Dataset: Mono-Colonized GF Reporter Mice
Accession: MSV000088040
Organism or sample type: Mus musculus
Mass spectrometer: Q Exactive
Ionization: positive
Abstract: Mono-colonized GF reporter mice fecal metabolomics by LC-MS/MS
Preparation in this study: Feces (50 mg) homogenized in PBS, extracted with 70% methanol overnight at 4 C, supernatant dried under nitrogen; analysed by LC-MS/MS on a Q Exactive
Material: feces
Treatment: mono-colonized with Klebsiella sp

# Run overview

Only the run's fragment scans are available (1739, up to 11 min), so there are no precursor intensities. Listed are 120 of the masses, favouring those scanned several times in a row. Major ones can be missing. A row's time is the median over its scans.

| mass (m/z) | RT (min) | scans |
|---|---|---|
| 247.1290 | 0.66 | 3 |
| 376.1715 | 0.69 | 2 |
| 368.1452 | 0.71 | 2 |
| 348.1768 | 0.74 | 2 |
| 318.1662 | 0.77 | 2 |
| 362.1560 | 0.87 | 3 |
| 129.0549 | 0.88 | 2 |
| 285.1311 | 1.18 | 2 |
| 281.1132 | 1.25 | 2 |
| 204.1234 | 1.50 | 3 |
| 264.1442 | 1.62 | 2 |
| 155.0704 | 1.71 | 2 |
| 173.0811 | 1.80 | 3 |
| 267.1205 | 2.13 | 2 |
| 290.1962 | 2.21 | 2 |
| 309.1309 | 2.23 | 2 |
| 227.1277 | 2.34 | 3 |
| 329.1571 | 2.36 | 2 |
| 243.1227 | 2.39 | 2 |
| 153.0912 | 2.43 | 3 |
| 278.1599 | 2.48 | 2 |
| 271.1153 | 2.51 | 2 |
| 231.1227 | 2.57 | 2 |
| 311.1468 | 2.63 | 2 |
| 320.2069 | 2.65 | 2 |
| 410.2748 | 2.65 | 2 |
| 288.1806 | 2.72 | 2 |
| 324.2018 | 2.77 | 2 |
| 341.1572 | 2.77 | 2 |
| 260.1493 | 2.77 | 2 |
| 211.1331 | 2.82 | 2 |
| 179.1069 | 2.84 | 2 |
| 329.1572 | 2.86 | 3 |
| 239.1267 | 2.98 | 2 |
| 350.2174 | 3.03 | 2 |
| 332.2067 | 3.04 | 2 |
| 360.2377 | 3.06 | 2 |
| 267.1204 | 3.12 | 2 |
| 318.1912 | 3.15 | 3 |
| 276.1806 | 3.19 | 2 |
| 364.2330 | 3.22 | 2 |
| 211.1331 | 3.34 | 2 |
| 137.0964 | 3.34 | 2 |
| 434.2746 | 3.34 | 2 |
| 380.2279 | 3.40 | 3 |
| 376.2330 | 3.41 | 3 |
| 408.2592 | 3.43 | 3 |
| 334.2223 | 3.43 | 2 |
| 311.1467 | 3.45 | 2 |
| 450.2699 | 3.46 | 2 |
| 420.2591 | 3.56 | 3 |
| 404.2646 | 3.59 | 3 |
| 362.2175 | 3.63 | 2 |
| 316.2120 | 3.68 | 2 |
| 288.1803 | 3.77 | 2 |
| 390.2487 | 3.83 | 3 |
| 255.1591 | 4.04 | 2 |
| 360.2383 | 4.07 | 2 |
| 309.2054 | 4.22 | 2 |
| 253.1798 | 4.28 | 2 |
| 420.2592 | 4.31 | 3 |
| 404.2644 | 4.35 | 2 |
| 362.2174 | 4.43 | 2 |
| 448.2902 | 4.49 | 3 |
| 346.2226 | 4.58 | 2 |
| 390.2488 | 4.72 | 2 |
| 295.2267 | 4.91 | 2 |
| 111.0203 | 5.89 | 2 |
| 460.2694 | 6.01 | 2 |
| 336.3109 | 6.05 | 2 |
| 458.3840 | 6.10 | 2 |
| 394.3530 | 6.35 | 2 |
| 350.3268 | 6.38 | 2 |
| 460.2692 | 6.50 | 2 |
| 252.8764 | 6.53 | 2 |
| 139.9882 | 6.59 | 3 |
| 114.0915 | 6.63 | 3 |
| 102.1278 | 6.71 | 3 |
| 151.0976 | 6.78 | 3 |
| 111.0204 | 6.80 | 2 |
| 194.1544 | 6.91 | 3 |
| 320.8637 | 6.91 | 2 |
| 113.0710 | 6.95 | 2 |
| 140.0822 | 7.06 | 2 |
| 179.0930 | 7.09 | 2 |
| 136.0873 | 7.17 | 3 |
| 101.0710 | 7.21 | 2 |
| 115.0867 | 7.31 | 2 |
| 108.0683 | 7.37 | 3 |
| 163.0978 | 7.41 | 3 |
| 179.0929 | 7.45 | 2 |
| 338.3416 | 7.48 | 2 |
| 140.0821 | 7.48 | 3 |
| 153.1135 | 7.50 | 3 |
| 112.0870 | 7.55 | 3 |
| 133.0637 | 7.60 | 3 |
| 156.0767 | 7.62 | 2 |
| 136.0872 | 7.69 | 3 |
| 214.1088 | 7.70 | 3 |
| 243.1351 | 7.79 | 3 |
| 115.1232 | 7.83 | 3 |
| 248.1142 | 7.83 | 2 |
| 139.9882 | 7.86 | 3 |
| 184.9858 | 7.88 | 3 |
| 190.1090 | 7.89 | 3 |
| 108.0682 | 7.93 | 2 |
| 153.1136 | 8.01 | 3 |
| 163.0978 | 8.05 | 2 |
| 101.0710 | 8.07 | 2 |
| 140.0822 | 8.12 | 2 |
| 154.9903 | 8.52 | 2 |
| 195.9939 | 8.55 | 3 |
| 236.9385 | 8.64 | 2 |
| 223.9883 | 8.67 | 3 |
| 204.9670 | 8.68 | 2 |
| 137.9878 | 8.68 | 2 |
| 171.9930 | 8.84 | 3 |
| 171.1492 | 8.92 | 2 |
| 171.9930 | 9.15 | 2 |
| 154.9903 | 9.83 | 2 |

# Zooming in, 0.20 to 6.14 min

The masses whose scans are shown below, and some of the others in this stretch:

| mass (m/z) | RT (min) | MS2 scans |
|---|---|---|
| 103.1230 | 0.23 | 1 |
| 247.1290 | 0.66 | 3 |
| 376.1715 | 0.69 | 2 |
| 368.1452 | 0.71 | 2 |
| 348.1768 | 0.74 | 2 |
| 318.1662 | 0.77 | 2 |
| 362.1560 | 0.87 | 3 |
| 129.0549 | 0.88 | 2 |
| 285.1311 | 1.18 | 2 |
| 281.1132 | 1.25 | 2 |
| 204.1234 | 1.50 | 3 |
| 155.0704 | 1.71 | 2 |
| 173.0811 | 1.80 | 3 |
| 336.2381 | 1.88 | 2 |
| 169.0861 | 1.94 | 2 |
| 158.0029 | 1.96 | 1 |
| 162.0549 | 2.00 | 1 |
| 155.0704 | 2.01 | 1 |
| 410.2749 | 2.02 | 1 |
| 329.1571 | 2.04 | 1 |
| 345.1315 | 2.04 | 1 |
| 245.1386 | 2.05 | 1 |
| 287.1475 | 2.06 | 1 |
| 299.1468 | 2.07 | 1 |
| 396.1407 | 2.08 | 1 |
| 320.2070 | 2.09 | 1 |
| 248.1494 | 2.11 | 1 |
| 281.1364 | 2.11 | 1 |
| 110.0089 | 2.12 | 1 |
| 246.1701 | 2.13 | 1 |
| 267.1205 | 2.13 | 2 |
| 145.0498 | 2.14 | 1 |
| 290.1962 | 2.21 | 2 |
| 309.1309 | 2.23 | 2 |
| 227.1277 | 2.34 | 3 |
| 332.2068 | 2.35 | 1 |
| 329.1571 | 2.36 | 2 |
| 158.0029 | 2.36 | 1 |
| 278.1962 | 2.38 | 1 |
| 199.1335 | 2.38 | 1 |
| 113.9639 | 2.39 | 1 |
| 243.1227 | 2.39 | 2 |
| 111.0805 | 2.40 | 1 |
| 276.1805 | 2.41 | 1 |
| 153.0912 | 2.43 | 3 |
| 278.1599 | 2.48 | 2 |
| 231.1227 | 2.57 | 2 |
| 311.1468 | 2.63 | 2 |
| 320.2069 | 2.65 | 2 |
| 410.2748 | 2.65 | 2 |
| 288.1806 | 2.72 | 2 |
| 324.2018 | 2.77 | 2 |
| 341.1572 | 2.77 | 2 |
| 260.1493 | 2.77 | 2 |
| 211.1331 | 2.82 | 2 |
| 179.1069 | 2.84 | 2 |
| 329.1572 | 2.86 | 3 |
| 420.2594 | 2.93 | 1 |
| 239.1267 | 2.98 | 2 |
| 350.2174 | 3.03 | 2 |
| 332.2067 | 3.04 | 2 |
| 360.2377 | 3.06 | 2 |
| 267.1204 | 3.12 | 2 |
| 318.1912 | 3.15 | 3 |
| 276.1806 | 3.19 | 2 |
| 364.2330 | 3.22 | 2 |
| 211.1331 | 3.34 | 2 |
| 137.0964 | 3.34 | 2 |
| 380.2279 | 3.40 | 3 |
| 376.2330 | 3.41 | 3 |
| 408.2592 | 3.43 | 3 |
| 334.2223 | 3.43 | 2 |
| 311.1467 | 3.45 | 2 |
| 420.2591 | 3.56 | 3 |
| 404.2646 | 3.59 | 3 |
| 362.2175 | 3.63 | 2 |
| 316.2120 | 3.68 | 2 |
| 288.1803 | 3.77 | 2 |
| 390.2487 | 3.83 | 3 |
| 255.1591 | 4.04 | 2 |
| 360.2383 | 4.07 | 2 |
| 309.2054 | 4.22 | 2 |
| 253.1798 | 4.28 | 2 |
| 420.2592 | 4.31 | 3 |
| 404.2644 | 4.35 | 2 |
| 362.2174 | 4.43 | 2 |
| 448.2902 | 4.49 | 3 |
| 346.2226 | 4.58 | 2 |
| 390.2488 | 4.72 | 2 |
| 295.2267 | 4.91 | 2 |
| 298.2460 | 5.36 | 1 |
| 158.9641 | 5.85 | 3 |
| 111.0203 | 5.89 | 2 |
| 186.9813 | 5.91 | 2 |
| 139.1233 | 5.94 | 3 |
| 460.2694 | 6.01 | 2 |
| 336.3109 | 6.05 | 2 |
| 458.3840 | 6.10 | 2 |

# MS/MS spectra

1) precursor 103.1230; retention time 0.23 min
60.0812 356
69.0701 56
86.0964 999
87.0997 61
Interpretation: [M+H]+ of C5H14N2; best candidate, uncertain: Cadaverine, NCCCCCN. (p = 0.68). Class: Organonitrogen compounds.
Ranked candidates for C5H14N2 [M+H]+: 0.68 Cadaverine, NCCCCCN; 0.32 not listed
Peak formulas, by exact mass: 60.0812 C3H10N+ (loss of C2H5N); 86.0964 C5H12N+ (loss of NH3)

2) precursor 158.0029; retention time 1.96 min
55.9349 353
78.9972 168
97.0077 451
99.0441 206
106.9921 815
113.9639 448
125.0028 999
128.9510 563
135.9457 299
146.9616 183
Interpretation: Likely iron adduct ion: FeC5H10O2+. A better scan would help confirm this. (p = 0.95)

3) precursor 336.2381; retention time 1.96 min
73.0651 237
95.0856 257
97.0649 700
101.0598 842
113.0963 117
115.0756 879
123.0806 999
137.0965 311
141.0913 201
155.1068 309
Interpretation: C16H34NO6+; most likely C16H30O6 as [M+NH4]+. No structure assigned. (p = 0.89).
Peak formulas, by exact mass: 73.0651 C4H9O+; 95.0856 C7H11+; 97.0649 C6H9O+; 101.0598 C5H9O2+; 113.0963 C7H13O+; 115.0756 C6H11O2+; 137.0965 C9H13O+; 141.0913 C8H13O2+; 155.1068 C9H15O2+

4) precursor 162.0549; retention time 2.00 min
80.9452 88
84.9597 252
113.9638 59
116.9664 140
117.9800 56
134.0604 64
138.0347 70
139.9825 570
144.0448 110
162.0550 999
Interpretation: Likely magnesium adduct ion: MgC3H12N3OS+. (p = 0.56)

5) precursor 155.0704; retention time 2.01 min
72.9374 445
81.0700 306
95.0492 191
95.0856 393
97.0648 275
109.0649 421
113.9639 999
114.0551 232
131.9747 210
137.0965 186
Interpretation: C8H11O3+; most likely C8H10O3 as [M+H]+. No structure assigned. Much of the strong signal is not assigned to this ion.

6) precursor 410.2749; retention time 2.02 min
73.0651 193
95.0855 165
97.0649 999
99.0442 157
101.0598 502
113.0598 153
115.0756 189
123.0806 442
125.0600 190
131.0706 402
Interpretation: C19H40NO8+; most likely C19H36O8 as [M+NH4]+. No structure assigned. (p = 0.80).
Peak formulas, by exact mass: 73.0651 C4H9O+; 95.0855 C7H11+; 97.0649 C6H9O+; 99.0442 C5H7O2+; 101.0598 C5H9O2+; 113.0598 C6H9O2+; 115.0756 C6H11O2+; 125.0600 C7H9O2+; 131.0706 C6H11O3+

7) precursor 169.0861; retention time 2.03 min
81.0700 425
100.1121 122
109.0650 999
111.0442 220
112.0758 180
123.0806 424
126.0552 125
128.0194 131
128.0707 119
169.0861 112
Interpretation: C9H13O3+; most likely C9H12O3 as [M+H]+. No structure assigned. (p = 0.81).
Ranked candidates for C9H12O3 [M+H]+: 0.09 3-methyl-2-(3-oxobutyl)-2H-furan-5-one, CC(=O)CCC1OC(=O)C=C1C; 0.05 3,5-dimethyl-5-(2-oxopropyl)furan-2-one, CC(=O)CC1(C)C=C(C)C(=O)O1; 0.04 CC(=O)CCC1=C(C)COC1=O (in silico); 0.82 not listed
Peak formulas, by exact mass: 81.0700 C6H9+ (loss of C3H4O3); 109.0650 C7H9O+ (loss of C2H4O2); 111.0442 C6H7O2+ (loss of C3H6O); 169.0861 C9H13O3+ precursor

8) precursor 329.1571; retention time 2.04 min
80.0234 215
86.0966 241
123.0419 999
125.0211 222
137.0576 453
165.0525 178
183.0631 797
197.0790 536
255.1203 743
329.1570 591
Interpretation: By mass alone: 86.0966 C5H12N+. Possible markers: 86.0966 (leucine or isoleucine immonium).

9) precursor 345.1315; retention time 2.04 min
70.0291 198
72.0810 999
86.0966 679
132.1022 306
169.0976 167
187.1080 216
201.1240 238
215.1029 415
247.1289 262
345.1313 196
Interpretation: Tentative formulas, best first: C14H21N2O8+ 0.10. By mass alone: 132.1022 C6H14NO2+, 86.0966 C5H12N+, 72.0810 C4H10N+, 70.0291 C3H4NO+. Possible markers: 86.0966 (leucine or isoleucine immonium).

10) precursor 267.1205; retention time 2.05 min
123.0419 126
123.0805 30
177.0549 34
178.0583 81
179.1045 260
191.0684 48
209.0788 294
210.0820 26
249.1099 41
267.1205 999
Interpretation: C12H20NaO5+; most likely C12H20O5 as [M+Na]+. No structure assigned. (p = 0.86).
Peak formulas, by exact mass: 123.0419 C5H8NaO2+; 179.1045 C9H16NaO2+ (loss of C3H4O3); 191.0684 C9H12NaO3+ (loss of C3H8O2); 209.0788 C9H14NaO4+ (loss of C3H6O); 249.1099 C12H18NaO4+ (loss of H2O); 267.1205 C12H20NaO5+ precursor

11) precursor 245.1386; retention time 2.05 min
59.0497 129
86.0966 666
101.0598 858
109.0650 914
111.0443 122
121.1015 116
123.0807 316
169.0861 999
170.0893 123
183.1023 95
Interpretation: Appears at about the same time as scan 10, and together they fit one molecule, C12H20O5, as [M+Na]+ there and [M+H]+ here. Without that clue: By mass alone: 121.1015 C9H13+, 111.0443 C6H7O2+, 109.0650 C7H9O+, 86.0966 C5H12N+, 59.0497 C3H7O+. Possible markers: 86.0966 (leucine or isoleucine immonium).

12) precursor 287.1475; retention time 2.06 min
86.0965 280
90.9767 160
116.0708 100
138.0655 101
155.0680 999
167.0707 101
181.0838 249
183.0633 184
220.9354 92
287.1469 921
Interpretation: By mass alone: 138.0655 C6H8N3O+, 116.0708 C5H10NO2+, 86.0965 C5H12N+. Possible markers: 86.0965 (leucine or isoleucine immonium).

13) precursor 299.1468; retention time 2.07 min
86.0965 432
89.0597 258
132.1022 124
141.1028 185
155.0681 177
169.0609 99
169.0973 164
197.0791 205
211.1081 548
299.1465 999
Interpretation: Tentative formulas, best first: C11H19N6O4+ 0.16. By mass alone: 141.1028 C7H13N2O+, 132.1022 C6H14NO2+, 89.0597 C4H9O2+, 86.0965 C5H12N+. Possible markers: 89.0597 (polyethylene glycol unit), 86.0965 (leucine or isoleucine immonium).

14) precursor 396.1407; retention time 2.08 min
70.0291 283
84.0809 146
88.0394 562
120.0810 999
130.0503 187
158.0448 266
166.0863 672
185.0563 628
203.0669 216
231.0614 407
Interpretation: C17H22N3O8+; most likely C17H21N3O8 as [M+H]+. No structure assigned. (p = 0.96).
Ranked candidates for C17H21N3O8 [M+H]+: 0.20 NC(CC(=O)NC(CC(=O)O)C(=O)NC(Cc1ccccc1)C(=O)O)C(=O)O; 0.16 Asp-Asp-Phe, NC(CC(=O)O)C(=O)NC(CC(=O)O)C(=O)NC(Cc1ccccc1)C(=O)O; 0.64 not listed
Peak formulas, by exact mass: 70.0291 C3H4NO+; 84.0809 C5H10N+; 88.0394 C3H6NO2+; 120.0810 C8H10N+; 130.0503 C5H8NO3+; 158.0448 C6H8NO4+; 166.0863 C9H12NO2+; 185.0563 C7H9N2O4+; 203.0669 C7H11N2O5+; 231.0614 C8H11N2O6+

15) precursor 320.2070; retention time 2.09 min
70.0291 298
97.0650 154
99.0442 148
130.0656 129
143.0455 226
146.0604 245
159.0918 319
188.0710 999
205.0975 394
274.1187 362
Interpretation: By mass alone: 159.0918 C10H11N2+, 97.0650 C6H9O+, 70.0291 C3H4NO+. Possible markers: 159.0918 (tryptophan immonium).

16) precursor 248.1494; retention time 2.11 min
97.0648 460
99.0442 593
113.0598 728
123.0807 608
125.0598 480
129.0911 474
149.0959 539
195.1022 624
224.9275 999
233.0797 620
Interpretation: Composition C11H22NO5+; not identified further. A better scan would help confirm this. (p = 0.98).
Peak formulas, by exact mass: 97.0648 C6H9O+; 99.0442 C5H7O2+; 113.0598 C6H9O2+; 125.0598 C7H9O2+; 129.0911 C7H13O2+; 149.0959 C10H13O+; 195.1022 C11H15O3+ (loss of 2 H2O + NH3)

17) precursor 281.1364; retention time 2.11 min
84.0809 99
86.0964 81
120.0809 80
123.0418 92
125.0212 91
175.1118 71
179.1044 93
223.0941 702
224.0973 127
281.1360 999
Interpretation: By mass alone: 120.0809 C8H10N+, 86.0964 C5H12N+, 84.0809 C5H10N+.

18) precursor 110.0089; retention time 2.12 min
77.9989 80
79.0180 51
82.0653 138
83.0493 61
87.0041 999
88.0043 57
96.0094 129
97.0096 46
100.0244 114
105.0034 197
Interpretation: Likely magnesium adduct ion: MgC3H4NO2+. (p = 0.94)

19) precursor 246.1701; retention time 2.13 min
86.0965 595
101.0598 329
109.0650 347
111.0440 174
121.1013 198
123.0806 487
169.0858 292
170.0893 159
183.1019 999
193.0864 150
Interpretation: Ion formula probably C12H24NO4+. (p = 0.82).
Peak formulas, by exact mass: 101.0598 C5H9O2+; 109.0650 C7H9O+; 111.0440 C6H7O2+; 121.1013 C9H13+; 169.0858 C9H13O3+; 183.1019 C10H15O3+

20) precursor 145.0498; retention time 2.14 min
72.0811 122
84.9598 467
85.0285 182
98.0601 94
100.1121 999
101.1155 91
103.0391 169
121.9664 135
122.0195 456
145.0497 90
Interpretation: Ion formula probably C6H9O4+. Much of the strong signal is not assigned to this ion.

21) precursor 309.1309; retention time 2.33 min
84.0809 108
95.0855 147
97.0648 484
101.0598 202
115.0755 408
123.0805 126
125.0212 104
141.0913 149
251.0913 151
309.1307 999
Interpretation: Ion formula probably C11H21N2O8+. The call may need more than this one scan. (p = 0.70).
Ranked candidates for C11H20N2O8 [M+H]+: 0.30 NC(=O)CCC(NCC(=O)C(O)C(O)C(O)CO)C(=O)O; 0.70 not listed
Peak formulas, by exact mass: 84.0809 C5H10N+; 95.0855 C7H11+; 97.0648 C6H9O+; 101.0598 C5H9O2+; 115.0755 C6H11O2+; 141.0913 C8H13O2+; 309.1307 C11H21N2O8+ precursor

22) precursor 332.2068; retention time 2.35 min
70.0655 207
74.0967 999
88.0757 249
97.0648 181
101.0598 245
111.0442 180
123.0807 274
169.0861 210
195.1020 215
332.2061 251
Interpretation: Ion formula probably C16H30NO6+. A better scan would help confirm this. (p = 0.77).
Peak formulas, by exact mass: 70.0655 C4H8N+; 74.0967 C4H12N+; 88.0757 C4H10NO+; 97.0648 C6H9O+; 101.0598 C5H9O2+; 111.0442 C6H7O2+; 169.0861 C9H13O3+; 332.2061 C16H30NO6+ precursor

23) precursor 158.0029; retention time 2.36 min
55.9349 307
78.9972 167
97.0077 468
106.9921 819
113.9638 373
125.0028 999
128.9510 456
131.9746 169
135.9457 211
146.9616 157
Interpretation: Likely iron adduct ion: FeC5H10O2+. A better scan would help confirm this. (p = 0.95)

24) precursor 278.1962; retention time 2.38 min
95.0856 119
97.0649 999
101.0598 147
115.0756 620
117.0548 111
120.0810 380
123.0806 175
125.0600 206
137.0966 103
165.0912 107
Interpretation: Ion formula probably C13H28NO5+. (p = 0.82).
Peak formulas, by exact mass: 95.0856 C7H11+; 97.0649 C6H9O+; 101.0598 C5H9O2+; 115.0756 C6H11O2+; 117.0548 C5H9O3+; 125.0600 C7H9O2+; 137.0966 C9H13O+; 165.0912 C10H13O2+

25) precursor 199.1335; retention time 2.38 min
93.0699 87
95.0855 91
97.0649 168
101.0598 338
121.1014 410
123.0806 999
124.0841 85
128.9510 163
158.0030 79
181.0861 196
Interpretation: C11H19O3+; most likely C11H18O3 as [M+H]+. No structure assigned. (p = 0.84).
Peak formulas, by exact mass: 93.0699 C7H9+; 95.0855 C7H11+; 97.0649 C6H9O+; 101.0598 C5H9O2+ (loss of C6H10O); 121.1014 C9H13+ (loss of C2H6O3)

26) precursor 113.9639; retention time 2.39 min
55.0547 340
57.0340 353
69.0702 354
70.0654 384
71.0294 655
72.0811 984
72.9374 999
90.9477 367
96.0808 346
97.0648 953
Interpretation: Unknown.

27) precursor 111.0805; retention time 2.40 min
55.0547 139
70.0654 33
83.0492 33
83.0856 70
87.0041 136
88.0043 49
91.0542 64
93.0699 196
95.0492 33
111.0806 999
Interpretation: Neutral losses: H2O to 93.0699, CO to 83.0856, C2H4 to 83.0492. By mass alone: 93.0699 C7H9+, 83.0856 C6H11+, 70.0654 C4H8N+, 55.0547 C4H7+. Possible markers: 70.0654 (proline immonium).

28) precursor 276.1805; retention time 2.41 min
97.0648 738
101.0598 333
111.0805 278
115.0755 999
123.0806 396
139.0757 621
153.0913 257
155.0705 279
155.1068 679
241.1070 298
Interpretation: C13H26NO5+; most likely C13H22O5 as [M+NH4]+. No structure assigned. (p = 0.87).
Peak formulas, by exact mass: 97.0648 C6H9O+; 101.0598 C5H9O2+; 111.0805 C7H11O+; 115.0755 C6H11O2+; 139.0757 C8H11O2+; 155.1068 C9H15O2+

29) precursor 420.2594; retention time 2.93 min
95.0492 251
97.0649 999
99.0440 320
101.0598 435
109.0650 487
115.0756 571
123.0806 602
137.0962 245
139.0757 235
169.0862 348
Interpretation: C20H38NO8+; most likely C20H34O8 as [M+NH4]+. No structure assigned. (p = 0.90).
Peak formulas, by exact mass: 95.0492 C6H7O+; 97.0649 C6H9O+; 99.0440 C5H7O2+; 101.0598 C5H9O2+; 109.0650 C7H9O+; 115.0756 C6H11O2+; 137.0962 C9H13O+; 139.0757 C8H11O2+; 169.0862 C9H13O3+

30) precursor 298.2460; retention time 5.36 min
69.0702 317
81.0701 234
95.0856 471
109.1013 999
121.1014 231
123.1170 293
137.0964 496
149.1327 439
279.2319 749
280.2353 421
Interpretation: Composition C18H33O3+; not identified further. What was isolated is the M+1 isotope of that ion. (p = 0.93)

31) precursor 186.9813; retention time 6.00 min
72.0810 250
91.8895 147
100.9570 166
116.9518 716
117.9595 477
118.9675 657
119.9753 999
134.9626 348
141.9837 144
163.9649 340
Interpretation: Reads as inorganic or metal-containing ion. (p = 0.80)

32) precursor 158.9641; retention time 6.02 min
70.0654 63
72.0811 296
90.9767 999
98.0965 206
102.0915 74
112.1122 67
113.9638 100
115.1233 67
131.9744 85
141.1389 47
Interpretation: Reads as salt cluster ion. A better scan would help confirm this. (p = 0.77)

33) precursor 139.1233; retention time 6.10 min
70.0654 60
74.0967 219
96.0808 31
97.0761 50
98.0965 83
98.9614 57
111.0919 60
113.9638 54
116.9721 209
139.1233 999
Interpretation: Ion formula probably C8H15N2+. The call may need more than this one scan. (p = 0.78).
Peak formulas, by exact mass: 70.0654 C4H8N+ (loss of C4H7N); 74.0967 C4H12N+ (loss of C4H3N); 96.0808 C6H10N+ (loss of C2H5N); 97.0761 C5H9N2+ (loss of C3H6); 98.0965 C6H12N+ (loss of C2H3N); 111.0919 C6H11N2+ (loss of C2H4); 139.1233 C8H15N2+ precursor

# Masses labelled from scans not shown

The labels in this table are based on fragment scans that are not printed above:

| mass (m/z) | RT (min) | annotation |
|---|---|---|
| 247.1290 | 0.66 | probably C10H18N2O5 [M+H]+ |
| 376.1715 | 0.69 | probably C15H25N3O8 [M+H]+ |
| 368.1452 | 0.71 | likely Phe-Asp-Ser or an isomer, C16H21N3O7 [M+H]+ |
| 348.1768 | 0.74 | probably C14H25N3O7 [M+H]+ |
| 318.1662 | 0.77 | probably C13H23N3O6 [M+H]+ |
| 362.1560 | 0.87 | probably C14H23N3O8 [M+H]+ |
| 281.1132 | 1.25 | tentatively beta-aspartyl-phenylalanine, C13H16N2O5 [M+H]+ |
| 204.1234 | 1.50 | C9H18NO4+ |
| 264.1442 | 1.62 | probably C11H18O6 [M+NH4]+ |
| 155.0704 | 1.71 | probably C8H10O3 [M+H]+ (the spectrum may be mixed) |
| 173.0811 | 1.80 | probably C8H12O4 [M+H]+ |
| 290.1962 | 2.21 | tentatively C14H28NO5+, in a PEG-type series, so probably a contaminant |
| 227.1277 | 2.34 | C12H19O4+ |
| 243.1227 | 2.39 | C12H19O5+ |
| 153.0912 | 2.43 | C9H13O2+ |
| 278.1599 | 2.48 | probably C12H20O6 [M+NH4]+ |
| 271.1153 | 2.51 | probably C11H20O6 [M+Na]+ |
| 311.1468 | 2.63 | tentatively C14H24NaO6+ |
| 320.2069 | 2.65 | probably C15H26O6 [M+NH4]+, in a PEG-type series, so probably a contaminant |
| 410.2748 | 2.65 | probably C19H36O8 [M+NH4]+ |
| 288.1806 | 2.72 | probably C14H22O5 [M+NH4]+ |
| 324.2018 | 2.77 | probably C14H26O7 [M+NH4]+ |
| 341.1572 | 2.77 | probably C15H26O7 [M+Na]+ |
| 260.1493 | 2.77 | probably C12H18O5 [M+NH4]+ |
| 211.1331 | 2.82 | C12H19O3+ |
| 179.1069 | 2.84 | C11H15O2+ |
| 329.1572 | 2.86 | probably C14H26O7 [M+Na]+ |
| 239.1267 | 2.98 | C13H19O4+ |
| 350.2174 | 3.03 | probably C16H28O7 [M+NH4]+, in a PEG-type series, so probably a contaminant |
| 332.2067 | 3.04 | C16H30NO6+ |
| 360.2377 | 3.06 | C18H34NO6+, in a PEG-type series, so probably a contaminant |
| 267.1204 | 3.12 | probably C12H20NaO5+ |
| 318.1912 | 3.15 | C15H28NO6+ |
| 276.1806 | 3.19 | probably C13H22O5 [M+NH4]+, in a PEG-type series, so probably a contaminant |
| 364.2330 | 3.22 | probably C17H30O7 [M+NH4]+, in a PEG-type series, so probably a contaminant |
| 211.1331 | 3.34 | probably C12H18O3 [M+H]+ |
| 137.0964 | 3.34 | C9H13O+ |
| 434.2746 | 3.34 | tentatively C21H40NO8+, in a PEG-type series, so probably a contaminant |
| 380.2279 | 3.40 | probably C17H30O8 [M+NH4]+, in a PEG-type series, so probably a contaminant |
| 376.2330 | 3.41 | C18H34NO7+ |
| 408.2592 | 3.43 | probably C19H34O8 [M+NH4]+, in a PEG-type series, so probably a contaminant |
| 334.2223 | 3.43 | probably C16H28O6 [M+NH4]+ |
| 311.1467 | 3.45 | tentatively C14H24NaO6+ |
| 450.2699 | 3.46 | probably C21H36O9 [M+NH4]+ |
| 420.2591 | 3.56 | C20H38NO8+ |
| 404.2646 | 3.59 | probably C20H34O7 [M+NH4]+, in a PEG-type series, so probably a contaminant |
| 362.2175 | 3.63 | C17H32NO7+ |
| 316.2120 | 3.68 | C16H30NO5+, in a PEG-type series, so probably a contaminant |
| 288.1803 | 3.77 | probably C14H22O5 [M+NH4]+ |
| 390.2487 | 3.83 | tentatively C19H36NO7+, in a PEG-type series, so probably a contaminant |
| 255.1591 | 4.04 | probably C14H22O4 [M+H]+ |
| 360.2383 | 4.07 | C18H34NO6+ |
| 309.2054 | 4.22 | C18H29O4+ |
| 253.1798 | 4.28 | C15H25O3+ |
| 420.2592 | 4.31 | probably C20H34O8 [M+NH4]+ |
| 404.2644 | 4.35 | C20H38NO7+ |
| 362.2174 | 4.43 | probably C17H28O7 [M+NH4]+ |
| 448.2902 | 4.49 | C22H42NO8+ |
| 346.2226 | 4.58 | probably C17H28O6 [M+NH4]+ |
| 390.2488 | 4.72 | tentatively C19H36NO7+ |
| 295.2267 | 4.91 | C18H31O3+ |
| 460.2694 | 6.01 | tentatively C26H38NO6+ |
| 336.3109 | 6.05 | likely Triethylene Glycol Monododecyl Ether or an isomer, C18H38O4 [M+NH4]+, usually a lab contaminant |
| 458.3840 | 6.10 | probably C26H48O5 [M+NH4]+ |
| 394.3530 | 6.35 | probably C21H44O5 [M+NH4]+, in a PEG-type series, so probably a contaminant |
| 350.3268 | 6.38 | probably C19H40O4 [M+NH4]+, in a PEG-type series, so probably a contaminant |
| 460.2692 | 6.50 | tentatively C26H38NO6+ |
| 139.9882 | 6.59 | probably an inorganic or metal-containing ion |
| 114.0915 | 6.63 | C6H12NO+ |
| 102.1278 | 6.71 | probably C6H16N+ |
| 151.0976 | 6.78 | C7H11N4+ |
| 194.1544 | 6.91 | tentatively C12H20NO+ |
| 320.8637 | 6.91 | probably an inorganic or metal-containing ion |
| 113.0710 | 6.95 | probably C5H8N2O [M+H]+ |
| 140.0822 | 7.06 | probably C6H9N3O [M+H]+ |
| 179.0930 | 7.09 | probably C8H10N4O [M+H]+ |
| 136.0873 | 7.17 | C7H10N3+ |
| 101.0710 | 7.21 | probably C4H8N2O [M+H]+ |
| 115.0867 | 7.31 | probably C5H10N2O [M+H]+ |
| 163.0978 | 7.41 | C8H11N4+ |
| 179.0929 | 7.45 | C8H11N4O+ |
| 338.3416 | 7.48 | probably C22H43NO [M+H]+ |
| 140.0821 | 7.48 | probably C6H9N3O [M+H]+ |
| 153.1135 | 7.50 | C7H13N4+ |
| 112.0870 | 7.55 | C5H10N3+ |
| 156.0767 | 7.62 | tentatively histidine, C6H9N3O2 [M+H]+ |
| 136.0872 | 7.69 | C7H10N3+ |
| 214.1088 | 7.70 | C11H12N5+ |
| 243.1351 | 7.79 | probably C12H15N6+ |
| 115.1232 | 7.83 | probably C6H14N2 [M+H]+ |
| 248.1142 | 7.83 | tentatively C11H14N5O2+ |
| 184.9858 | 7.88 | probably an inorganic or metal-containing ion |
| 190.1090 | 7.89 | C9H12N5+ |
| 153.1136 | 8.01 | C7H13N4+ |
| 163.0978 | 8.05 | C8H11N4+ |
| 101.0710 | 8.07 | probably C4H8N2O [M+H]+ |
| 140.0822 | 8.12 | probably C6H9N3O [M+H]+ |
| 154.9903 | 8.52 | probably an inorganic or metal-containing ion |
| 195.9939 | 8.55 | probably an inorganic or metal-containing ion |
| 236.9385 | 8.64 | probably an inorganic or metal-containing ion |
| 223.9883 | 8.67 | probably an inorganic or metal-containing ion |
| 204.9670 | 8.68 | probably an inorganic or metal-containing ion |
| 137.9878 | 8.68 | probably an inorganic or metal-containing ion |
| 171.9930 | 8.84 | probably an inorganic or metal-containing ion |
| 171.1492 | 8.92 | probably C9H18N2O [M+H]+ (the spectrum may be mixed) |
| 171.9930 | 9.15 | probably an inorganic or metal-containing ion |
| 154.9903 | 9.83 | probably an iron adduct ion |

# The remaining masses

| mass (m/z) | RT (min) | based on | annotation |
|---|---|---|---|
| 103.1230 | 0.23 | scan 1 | tentatively Cadaverine, C5H14N2 [M+H]+ |
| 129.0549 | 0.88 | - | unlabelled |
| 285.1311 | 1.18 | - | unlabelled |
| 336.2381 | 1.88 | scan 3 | probably C16H30O6 [M+NH4]+ |
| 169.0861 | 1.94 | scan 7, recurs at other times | probably C9H12O3 [M+H]+ (perhaps background, or a peak's tail) |
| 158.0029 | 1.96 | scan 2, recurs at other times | probably an iron adduct ion (perhaps background, or a peak's tail) |
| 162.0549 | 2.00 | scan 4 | probably a magnesium adduct ion |
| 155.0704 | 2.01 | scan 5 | probably C8H10O3 [M+H]+ (the spectrum may be mixed) |
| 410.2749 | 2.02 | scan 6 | probably C19H36O8 [M+NH4]+ |
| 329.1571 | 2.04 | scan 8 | unlabelled |
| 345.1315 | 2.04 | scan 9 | unlabelled |
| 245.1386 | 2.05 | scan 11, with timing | probably [M+H]+ of the molecule that gives 267.1205 (C12H20O5) |
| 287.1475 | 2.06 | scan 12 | unlabelled |
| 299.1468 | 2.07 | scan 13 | unlabelled |
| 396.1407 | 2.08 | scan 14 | probably C17H21N3O8 [M+H]+ |
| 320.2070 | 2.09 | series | likely an ethoxylated polymer, one of a series 44.026 Da apart in neutral mass |
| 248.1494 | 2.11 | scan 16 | probably C11H22NO5+, in a PEG-type series, so probably a contaminant |
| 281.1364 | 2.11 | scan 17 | unlabelled |
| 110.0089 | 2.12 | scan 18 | probably a magnesium adduct ion |
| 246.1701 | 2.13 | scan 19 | tentatively C12H24NO4+, in a PEG-type series, so probably a contaminant |
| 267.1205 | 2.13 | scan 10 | probably C12H20O5 [M+Na]+ |
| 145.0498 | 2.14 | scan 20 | tentatively C6H9O4+ (the spectrum may be mixed) |
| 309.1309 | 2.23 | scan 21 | tentatively C11H21N2O8+ |
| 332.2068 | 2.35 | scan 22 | tentatively C16H30NO6+ |
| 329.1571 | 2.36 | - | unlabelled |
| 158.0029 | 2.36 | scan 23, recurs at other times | probably an iron adduct ion (perhaps background, or a peak's tail) |
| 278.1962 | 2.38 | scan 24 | tentatively C13H28NO5+ |
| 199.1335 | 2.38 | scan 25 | probably C11H18O3 [M+H]+ |
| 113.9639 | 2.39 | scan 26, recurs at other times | unlabelled (perhaps background, or a peak's tail) |
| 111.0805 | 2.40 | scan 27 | unlabelled |
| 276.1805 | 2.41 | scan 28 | probably C13H22O5 [M+NH4]+, in a PEG-type series, so probably a contaminant |
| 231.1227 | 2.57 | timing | probably [M+H-H2O]+ of the molecule that gives 271.1153 (C11H20O6) |
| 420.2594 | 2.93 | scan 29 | probably C20H34O8 [M+NH4]+ |
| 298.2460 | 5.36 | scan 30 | perhaps an isotope peak of C18H33O3+ |
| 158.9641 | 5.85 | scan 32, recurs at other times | probably a salt cluster ion (perhaps background, or a peak's tail) |
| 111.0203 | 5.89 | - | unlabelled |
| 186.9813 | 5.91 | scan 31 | probably an inorganic or metal-containing ion |
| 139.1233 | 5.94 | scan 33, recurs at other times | tentatively C8H15N2+ (perhaps background, or a peak's tail) |
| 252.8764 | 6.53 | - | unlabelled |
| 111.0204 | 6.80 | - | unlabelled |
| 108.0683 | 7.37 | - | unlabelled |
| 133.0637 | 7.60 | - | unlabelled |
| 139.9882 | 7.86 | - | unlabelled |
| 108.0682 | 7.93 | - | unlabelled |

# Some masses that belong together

- At 2.13 min, 2 masses probably come from one molecule, C12H20O5: 267.1205 [M+Na]+ and 245.1386 [M+H]+.
- At 2.51 min, 2 masses probably come from one molecule, C11H20O6: 271.1153 [M+Na]+ and 231.1227 [M+H-H2O]+.